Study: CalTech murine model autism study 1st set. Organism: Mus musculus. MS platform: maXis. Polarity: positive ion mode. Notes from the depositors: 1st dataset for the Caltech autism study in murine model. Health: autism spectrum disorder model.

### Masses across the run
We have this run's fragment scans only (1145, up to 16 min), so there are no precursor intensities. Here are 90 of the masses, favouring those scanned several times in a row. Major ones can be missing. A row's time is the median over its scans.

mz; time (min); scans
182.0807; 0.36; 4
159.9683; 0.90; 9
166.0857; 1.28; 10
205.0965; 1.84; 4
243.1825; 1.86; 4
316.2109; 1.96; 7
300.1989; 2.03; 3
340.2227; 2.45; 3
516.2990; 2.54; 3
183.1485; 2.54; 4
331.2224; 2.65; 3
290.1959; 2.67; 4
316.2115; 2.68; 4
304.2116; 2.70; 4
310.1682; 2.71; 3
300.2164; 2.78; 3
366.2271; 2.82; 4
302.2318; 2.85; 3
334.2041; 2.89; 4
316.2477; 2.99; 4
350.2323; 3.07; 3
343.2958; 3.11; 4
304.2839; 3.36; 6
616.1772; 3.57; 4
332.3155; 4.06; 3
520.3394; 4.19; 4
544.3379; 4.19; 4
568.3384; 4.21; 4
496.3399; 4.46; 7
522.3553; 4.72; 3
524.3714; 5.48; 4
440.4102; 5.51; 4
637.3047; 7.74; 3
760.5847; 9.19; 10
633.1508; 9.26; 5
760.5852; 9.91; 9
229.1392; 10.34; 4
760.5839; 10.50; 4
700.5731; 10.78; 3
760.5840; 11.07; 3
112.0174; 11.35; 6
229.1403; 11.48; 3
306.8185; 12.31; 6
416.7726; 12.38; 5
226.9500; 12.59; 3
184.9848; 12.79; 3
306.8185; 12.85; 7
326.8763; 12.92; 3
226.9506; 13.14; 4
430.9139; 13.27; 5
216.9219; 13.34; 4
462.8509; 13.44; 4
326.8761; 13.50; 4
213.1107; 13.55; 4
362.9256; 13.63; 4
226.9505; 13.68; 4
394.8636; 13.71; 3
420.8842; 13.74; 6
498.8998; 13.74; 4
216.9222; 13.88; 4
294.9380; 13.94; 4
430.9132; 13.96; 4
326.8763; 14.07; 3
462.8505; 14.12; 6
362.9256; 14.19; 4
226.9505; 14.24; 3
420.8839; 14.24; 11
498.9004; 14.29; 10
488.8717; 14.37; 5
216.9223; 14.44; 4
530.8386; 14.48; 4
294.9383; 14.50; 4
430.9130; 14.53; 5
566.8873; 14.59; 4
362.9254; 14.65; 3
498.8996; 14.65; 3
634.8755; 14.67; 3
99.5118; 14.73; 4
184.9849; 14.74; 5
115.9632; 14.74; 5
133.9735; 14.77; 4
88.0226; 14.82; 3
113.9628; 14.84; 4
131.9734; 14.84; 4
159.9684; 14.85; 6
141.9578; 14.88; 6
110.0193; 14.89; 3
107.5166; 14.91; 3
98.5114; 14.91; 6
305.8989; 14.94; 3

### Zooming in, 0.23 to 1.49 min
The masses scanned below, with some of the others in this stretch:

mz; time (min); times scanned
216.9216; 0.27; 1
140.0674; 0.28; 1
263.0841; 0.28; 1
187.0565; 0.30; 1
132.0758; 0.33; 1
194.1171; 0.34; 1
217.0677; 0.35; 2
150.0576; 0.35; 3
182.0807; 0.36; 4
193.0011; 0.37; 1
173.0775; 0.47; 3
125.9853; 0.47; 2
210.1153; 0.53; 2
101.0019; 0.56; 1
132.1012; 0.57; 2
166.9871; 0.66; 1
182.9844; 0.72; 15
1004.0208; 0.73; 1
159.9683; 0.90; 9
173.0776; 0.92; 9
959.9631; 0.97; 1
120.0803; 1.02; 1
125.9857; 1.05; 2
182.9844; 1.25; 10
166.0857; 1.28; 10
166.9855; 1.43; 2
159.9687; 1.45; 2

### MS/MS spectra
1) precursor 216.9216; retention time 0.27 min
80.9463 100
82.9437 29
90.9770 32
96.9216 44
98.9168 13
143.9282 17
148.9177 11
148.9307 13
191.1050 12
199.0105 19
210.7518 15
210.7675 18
Likely salt cluster ion: C2O2ClF3Na3+. A better scan would help confirm this. Estimated probability 0.95.

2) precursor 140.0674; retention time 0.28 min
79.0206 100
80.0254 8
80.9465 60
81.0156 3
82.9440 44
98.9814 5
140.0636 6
Tentative composition C5H11NNaO2+. Another ion of the same compound would help confirm this. Some main peaks are unassigned, so the spectrum may be mixed.

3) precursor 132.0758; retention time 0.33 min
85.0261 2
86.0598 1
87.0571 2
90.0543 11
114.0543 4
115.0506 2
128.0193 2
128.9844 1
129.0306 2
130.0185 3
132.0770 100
[M+H]+ of C4H9N3O2; best candidate, uncertain: Creatine, CN(CC(=O)O)C(=N)N. Estimated probability 0.53.
Possible structures for C4H9N3O2 [M+H]+ (probability): Creatine, CN(CC(=O)O)C(=N)N: 0.53; something else: 0.47
Assigned peaks: 90.0543 C3H8NO2+; 115.0506 C4H7N2O2+; 132.0770 C4H10N3O2+ precursor

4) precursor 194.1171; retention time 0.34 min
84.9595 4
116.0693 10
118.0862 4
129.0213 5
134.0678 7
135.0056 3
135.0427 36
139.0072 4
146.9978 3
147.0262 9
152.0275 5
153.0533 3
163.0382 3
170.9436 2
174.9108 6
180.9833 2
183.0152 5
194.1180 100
Likely formula C11H15NO2 ([M+H]+, ion C11H16NO2+). Estimated probability 0.86.
Assigned peaks: 116.0693 C5H10NO2+; 118.0862 C5H12NO2+; 135.0427 C8H7O2+; 194.1180 C11H16NO2+ precursor

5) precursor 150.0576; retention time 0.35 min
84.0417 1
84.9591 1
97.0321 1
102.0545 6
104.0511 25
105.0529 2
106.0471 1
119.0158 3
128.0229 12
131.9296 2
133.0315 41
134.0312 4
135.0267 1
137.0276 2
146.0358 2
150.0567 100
Likely Methionine, CSCCC(N)C(=O)O (C5H11NO2S, [M+H]+). A better scan would help confirm this. Estimated probability 0.80.
Possible structures for C5H11NO2S [M+H]+ (probability): Methionine, CSCCC(N)C(=O)O: 0.80; something else: 0.20
Assigned peaks: 102.0545 C4H8NO2+; 119.0158 C4H7O2S+; 133.0315 C5H9O2S+; 150.0567 C5H12NO2S+ precursor

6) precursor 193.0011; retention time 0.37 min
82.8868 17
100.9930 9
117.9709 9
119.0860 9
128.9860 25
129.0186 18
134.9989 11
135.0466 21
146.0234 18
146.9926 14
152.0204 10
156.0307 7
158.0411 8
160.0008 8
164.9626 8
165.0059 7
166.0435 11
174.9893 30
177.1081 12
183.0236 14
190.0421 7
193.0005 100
Losses from the precursor: H2O to 174.9893, CO to 165.0059, CH2O2 + H2O to 128.9860.

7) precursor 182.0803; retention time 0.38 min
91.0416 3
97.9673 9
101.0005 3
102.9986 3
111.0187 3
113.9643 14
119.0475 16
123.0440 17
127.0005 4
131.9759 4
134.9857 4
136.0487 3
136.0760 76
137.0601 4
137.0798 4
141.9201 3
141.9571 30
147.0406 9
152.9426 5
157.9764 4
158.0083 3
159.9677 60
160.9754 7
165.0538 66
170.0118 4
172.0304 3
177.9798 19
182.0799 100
Likely Tyrosine, NC(Cc1ccc(O)cc1)C(=O)O (C9H11NO3, [M+H]+). Estimated probability 0.87. Class: Carboxylic acids and derivatives. A better scan would help confirm this.
Possible structures for C9H11NO3 [M+H]+ (probability): Tyrosine, NC(Cc1ccc(O)cc1)C(=O)O: 0.87; something else: 0.13
Assigned peaks: 119.0475 C8H7O+; 123.0440 C7H7O2+; 136.0760 C8H10NO+ tyrosine immonium; 137.0601 C8H9O2+; 165.0538 C9H9O3+; 182.0799 C9H12NO3+ precursor

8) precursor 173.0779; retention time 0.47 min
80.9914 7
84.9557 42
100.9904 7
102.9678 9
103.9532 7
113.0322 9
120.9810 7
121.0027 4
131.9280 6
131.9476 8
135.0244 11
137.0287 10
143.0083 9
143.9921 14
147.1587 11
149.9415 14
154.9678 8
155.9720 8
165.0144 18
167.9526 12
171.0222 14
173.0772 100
Reads as inorganic or metal-containing ion. A better scan would help confirm this. Estimated probability 0.68.

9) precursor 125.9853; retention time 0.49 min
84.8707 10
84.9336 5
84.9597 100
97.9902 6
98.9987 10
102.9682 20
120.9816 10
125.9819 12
Likely calcium adduct ion: CaC3H4NO2+. Estimated probability 0.89.

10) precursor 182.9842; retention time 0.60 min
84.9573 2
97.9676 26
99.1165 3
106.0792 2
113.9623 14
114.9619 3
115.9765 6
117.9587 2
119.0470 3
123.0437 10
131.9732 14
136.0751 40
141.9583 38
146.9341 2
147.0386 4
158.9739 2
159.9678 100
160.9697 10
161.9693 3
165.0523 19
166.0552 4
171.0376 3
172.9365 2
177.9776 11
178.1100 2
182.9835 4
Reads as inorganic or metal-containing ion. Estimated probability 0.80.

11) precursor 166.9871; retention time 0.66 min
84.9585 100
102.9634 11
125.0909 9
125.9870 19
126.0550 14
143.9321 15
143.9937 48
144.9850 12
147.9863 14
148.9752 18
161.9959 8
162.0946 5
Reads as inorganic or metal-containing ion. Estimated probability 0.80.

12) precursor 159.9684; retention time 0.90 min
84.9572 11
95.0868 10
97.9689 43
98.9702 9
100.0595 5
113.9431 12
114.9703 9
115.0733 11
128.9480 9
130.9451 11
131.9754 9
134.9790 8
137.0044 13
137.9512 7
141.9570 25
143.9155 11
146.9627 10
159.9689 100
Tentative composition C4H2NO4S+. A better scan would help confirm this.

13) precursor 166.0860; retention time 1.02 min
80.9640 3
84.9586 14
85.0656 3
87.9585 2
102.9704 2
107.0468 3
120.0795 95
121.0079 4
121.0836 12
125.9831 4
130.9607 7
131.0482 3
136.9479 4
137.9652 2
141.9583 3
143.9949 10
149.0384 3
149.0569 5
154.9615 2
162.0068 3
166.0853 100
Likely Phenylalanine, NC(Cc1ccccc1)C(=O)O (C9H11NO2, [M+H]+). A better scan would help confirm this. Estimated probability 0.84.
Possible structures for C9H11NO2 [M+H]+ (probability): Phenylalanine, NC(Cc1ccccc1)C(=O)O: 0.84; something else: 0.16
Assigned peaks: 120.0795 C8H10N+ phenylalanine immonium; 166.0853 C9H12NO2+ precursor

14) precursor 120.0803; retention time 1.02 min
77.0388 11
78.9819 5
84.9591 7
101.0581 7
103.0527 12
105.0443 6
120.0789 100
Tentative composition C8H10N+. A better scan would help confirm this.

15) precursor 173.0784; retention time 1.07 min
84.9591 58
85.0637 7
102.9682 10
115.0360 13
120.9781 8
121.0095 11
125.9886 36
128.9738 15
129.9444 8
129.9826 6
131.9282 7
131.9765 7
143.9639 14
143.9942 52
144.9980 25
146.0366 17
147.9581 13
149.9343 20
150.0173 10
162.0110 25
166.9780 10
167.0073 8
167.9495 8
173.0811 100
Reads as inorganic or metal-containing ion. A better scan would help confirm this. Estimated probability 0.76.

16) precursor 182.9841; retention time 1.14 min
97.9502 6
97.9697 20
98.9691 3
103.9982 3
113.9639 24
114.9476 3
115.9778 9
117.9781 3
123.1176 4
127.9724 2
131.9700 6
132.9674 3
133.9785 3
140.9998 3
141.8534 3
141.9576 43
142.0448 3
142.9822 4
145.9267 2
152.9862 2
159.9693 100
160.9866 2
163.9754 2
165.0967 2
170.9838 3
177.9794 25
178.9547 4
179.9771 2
Reads as inorganic or metal-containing ion. Estimated probability 0.80.

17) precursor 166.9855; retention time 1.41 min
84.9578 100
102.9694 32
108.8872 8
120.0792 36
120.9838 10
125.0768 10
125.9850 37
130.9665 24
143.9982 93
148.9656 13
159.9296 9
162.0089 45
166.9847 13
Reads as inorganic or metal-containing ion. Estimated probability 0.80.

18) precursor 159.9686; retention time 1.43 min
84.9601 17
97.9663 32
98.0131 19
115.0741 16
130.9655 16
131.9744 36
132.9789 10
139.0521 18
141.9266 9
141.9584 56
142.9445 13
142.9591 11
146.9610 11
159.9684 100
Tentative composition C4H2NO4S+. A better scan would help confirm this.

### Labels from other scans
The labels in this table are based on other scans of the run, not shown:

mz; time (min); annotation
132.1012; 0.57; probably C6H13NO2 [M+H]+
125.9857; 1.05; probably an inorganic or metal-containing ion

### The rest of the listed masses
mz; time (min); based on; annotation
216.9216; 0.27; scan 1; probably a salt cluster ion
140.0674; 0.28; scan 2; tentatively C5H11NNaO2+ (the spectrum may be mixed)
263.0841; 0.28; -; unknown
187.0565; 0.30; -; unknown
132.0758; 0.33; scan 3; tentatively Creatine, C4H9N3O2 [M+H]+
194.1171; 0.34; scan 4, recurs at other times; probably C11H15NO2 [M+H]+ (perhaps background, or a peak's tail)
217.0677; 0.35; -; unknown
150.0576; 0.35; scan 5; likely Methionine, C5H11NO2S [M+H]+
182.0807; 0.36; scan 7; likely Tyrosine, C9H11NO3 [M+H]+
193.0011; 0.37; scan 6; unknown
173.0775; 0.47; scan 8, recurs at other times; probably an inorganic or metal-containing ion (perhaps background, or a peak's tail)
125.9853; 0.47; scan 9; probably a calcium adduct ion
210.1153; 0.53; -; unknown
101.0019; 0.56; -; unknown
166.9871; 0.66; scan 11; probably an inorganic or metal-containing ion
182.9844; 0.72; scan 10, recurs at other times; probably an inorganic or metal-containing ion (perhaps background, or a peak's tail)
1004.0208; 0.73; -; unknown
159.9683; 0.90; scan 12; tentatively C4H2NO4S+
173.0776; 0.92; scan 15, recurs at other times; probably an inorganic or metal-containing ion (perhaps background, or a peak's tail)
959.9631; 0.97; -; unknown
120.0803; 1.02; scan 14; tentatively C8H10N+
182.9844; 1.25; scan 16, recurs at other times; probably an inorganic or metal-containing ion (perhaps background, or a peak's tail)
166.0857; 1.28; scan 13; likely Phenylalanine, C9H11NO2 [M+H]+
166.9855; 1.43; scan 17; probably an inorganic or metal-containing ion
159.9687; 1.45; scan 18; tentatively C4H2NO4S+